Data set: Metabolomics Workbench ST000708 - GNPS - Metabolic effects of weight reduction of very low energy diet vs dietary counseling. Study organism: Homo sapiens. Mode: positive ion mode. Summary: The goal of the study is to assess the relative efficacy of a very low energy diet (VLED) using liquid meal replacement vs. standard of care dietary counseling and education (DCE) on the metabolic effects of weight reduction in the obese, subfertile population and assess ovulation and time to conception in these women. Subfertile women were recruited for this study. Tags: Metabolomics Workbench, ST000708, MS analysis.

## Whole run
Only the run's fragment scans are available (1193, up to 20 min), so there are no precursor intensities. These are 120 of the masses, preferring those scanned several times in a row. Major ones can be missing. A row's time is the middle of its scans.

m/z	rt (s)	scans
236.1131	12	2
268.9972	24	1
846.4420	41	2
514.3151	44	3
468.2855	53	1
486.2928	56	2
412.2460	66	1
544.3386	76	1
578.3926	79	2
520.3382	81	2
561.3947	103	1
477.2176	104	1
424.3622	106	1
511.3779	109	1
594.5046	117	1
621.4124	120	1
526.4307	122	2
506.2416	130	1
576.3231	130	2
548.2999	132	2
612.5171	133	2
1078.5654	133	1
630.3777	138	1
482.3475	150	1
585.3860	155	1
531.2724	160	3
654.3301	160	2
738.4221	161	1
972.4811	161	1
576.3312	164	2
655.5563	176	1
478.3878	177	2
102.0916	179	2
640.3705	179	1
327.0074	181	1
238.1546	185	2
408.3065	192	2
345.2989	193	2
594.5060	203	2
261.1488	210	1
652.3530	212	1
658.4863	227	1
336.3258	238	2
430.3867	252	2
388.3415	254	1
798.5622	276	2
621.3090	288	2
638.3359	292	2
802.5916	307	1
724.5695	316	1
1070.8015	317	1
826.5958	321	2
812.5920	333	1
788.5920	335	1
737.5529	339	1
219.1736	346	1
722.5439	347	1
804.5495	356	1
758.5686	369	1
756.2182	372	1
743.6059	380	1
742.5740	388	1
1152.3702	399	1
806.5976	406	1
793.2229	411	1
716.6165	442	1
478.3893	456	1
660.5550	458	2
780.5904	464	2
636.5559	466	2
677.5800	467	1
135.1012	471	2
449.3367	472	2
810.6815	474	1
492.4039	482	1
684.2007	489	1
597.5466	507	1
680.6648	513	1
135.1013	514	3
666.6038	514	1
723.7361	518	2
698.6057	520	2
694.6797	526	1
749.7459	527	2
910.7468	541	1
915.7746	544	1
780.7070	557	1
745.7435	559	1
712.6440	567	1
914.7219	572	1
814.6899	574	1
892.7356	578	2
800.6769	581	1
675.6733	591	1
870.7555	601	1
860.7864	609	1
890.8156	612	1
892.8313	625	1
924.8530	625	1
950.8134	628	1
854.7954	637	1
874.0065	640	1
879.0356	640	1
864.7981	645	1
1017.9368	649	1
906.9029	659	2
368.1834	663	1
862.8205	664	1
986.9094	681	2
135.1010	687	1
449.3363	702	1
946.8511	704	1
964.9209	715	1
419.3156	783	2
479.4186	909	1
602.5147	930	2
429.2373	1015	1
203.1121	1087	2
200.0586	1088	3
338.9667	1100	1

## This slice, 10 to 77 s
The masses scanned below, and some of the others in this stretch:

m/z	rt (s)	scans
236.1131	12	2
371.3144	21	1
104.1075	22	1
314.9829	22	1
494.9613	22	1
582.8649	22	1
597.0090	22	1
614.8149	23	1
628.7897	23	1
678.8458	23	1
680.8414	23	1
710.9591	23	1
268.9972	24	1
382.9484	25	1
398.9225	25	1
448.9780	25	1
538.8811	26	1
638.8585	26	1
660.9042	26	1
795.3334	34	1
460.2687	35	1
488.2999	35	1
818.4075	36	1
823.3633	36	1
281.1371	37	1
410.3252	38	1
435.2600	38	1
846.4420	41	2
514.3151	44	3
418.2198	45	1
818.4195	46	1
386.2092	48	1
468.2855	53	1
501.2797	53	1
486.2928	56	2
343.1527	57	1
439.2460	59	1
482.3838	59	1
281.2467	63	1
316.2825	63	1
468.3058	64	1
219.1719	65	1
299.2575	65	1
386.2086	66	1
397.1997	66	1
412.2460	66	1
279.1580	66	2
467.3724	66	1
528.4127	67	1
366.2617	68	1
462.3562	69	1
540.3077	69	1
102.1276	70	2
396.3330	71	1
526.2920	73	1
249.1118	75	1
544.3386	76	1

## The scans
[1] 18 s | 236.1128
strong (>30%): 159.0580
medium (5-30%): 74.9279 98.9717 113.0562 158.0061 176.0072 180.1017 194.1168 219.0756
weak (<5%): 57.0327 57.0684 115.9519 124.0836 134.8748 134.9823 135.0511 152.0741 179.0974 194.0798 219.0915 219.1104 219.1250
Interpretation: Composition C9H18NO6+; not identified further. A better scan would help confirm this.

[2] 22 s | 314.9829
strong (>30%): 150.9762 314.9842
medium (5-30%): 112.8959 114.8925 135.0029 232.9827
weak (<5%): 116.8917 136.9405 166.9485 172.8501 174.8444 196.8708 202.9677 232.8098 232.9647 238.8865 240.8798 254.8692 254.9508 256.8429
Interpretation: Reads as inorganic or metal-containing ion.

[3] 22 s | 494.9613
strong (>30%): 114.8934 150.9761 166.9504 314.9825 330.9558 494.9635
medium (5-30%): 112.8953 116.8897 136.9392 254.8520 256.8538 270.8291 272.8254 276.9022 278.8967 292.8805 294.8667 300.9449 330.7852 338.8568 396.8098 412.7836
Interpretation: Reads as inorganic or metal-containing ion.

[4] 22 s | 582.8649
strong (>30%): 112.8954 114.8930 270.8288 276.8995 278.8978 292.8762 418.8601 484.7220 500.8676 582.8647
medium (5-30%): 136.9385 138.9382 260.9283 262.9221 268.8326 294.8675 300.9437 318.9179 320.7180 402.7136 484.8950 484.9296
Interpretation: Reads as inorganic or metal-containing ion.

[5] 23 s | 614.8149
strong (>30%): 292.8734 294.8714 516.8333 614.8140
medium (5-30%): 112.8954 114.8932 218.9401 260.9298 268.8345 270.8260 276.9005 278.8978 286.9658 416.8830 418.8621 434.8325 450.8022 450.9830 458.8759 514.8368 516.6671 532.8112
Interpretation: Reads as inorganic or metal-containing ion.

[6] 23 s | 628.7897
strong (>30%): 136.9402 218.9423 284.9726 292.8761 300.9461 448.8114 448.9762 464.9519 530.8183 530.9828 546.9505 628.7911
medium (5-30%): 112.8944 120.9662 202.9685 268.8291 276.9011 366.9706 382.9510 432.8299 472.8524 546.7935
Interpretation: Reads as inorganic or metal-containing ion.

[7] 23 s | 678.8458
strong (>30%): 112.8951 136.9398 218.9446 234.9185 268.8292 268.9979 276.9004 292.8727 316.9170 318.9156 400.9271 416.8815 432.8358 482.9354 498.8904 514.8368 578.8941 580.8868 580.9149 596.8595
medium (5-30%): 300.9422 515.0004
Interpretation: Reads as inorganic or metal-containing ion.

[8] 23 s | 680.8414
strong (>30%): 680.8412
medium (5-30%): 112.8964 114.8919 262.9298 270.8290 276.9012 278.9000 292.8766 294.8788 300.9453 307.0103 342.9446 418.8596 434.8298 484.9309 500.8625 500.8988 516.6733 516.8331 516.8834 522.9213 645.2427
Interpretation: Reads as inorganic or metal-containing ion.

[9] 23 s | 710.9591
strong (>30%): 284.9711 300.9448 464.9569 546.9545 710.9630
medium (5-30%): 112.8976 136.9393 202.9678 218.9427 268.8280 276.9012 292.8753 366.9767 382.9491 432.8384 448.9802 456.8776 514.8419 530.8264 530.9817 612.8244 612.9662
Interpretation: Likely salt cluster ion: C14H24O18PNa7K+.

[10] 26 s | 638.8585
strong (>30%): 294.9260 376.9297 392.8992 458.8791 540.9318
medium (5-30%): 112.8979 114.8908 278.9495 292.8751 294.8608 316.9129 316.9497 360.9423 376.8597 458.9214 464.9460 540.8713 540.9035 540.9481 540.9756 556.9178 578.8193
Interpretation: Reads as inorganic or metal-containing ion.

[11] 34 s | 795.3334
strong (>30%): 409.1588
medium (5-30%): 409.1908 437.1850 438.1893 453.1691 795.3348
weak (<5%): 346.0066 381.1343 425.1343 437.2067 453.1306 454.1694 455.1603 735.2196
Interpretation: Composition C44H52NaO12+; not identified further.
Peak assignments:
  409.1588 = C31H21O+
  795.3348 = C44H52NaO12+ precursor

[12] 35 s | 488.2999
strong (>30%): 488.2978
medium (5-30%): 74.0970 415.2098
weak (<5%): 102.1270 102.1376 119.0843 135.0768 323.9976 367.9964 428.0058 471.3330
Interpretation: Fragments with one fitting formula: 102.1270 C6H16N+, 74.0970 C4H12N+. Formula candidates: C28H42NO6+ 0.48. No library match.

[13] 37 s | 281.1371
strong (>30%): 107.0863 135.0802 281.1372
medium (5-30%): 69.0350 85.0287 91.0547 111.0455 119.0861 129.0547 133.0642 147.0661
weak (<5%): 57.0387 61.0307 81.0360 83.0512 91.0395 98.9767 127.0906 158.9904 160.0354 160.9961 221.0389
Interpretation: Composition C15H21O5+; not identified further.
Peak assignments:
  85.0287 = C4H5O2+
  91.0547 = C7H7+
  107.0863 = C8H11+
  119.0861 = C9H11+
  129.0547 = C6H9O3+
  133.0642 = C9H9O+
  135.0802 = C9H11O+
  147.0661 = C6H11O4+
  281.1372 = C15H21O5+ precursor

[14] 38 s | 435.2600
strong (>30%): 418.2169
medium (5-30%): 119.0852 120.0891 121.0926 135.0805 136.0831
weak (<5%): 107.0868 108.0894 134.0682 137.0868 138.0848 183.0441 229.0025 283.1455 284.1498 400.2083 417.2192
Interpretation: Fragments with one fitting formula: 135.0805 C9H11O+, 119.0852 C9H11+. No confident formula. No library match.

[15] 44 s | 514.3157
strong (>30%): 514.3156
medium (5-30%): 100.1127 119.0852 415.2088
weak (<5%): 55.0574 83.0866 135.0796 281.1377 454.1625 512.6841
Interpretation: Fragments with one fitting formula: 119.0852 C9H11+, 100.1127 C6H14N+. No confident formula. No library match.

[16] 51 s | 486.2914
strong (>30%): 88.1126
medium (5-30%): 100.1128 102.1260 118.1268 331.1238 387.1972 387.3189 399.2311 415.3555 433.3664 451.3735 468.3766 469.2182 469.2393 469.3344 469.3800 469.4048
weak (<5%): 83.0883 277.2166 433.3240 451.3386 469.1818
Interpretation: Fragments with one fitting formula: 100.1128 C6H14N+, 88.1126 C5H14N+. No confident formula. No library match.

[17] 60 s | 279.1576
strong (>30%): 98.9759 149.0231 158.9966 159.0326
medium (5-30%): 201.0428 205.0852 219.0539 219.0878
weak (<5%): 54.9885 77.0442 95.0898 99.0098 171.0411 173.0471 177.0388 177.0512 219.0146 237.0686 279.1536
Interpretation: Likely calcium adduct ion: CaC10H27N2O4+.

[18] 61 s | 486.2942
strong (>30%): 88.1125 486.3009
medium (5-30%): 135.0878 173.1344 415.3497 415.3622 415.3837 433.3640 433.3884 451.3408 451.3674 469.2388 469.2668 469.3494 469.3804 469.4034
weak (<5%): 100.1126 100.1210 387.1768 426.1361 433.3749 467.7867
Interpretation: Precursor loses NH3 to 469.2668. Fragments with one fitting formula: 100.1126 C6H14N+, 88.1125 C5H14N+. No confident formula. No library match.

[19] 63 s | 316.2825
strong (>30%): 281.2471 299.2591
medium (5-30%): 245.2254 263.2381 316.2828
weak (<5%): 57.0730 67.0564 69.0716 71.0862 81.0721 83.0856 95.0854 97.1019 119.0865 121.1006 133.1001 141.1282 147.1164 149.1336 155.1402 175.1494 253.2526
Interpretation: C18H38NO3+; most likely C18H34O3 as [M+NH4]+. No structure assigned. Class: Fatty Acyls.
Peak assignments:
  245.2254 = C18H29+
  253.2526 = C17H33O+ (loss of CH5NO2)
  263.2381 = C18H31O+ (loss of 2 H2O + NH3)
  281.2471 = C18H33O2+ (loss of H2O + NH3)
  299.2591 = C18H35O3+ (loss of NH3)
  316.2828 = C18H38NO3+ precursor
Ranked candidates for C18H34O3 [M+NH4]+:
  10-Oxooctadecanoic acid, CCCCCCCCC(=O)CCCCCCCCC(=O)O (0.19)
  FA 18:1+1O, CCCCCCCCC1OC1CCCCCCCC(=O)O (0.13)
  9-Oxooctadecanoic acid, CCCCCCCCCC(=O)CCCCCCCC(=O)O (0.10)
  8-oxo-octadecanoic acid, CCCCCCCCCCC(=O)CCCCCCC(=O)O (0.03)
  12-Oxooctadecanoic acid, CCCCCCC(=O)CCCCCCCCCCC(=O)O (0.03)
  none of these (0.52)

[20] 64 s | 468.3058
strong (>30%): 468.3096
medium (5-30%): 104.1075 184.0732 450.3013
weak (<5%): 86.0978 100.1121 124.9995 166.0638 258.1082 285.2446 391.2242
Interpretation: [M+H]+ of LPC 14:0, C22H46NO7P (rule-based lipid annotation).
Peak assignments:
  104.1075 = C5H14NO+
  124.9995 = C2H6O4P+
  184.0732 = C5H15NO4P+
  468.3096 = C22H47NO7P+ precursor

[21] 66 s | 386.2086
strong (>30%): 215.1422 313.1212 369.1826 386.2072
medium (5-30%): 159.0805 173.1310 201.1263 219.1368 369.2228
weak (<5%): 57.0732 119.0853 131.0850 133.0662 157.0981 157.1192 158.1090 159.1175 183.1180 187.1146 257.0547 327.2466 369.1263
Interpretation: Precursor loses NH3 to 369.1826. Formula candidates: C19H33NO5P+ 0.65; C18H32N3O4S+ 0.27. Assuming C19H33NO5P+: peaks explained: 369.1826 C19H30O5P+, 313.1212 C15H22O5P+, 219.1368 C14H19O2+, 215.1422 C15H19O+, 201.1263 C14H17O+, 159.0805 C11H11O+, 119.0853 C9H11+. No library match.

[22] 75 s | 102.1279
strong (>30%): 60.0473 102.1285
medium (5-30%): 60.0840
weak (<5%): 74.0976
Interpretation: Ion formula probably C6H16N+.

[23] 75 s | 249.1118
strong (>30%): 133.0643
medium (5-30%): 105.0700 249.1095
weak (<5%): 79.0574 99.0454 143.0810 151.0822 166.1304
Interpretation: Composition C14H17O4+; not identified further.
Peak assignments:
  105.0700 = C8H9+
  133.0643 = C9H9O+
  249.1095 = C14H17O4+ precursor

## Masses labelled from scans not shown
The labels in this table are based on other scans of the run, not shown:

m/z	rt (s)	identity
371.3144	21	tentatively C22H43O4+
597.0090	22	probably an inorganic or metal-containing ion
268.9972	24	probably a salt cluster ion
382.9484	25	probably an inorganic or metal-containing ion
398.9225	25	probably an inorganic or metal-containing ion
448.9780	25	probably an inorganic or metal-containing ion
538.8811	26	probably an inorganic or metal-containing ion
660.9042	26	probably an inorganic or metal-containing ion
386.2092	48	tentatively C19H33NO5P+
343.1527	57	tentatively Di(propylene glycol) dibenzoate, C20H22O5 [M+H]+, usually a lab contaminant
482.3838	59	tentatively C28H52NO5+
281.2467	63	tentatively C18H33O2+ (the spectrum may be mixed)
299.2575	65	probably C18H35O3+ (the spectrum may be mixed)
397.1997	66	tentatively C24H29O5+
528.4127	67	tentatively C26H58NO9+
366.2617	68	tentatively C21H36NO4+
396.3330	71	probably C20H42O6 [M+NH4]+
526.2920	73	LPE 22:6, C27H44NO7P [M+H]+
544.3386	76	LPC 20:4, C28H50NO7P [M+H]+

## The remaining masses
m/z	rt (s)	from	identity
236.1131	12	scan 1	probably C9H18NO6+
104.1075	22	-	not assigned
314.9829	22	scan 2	probably an inorganic or metal-containing ion
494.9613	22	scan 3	probably an inorganic or metal-containing ion
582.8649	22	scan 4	probably an inorganic or metal-containing ion
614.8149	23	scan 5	probably an inorganic or metal-containing ion
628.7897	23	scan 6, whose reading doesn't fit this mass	not assigned
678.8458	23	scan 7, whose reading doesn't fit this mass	not assigned
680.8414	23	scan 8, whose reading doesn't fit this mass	not assigned
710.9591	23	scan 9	probably a salt cluster ion
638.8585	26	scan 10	probably an inorganic or metal-containing ion
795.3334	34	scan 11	C44H52NaO12+
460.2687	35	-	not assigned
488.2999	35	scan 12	not assigned
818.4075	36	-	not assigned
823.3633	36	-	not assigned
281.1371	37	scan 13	C15H21O5+
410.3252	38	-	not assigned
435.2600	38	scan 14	not assigned
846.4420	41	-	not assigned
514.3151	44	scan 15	not assigned
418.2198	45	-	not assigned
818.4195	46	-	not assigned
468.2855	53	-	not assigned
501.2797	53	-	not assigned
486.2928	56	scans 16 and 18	not assigned
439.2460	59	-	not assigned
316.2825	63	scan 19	probably C18H34O3 [M+NH4]+
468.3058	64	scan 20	LPC 14:0, C22H46NO7P [M+H]+
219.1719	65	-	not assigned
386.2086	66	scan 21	not assigned
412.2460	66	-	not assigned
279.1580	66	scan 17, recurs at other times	probably a calcium adduct ion (perhaps background, or a peak's tail)
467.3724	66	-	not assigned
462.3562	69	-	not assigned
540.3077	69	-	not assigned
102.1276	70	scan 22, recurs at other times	tentatively C6H16N+ (perhaps background, or a peak's tail)
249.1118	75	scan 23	C14H17O4+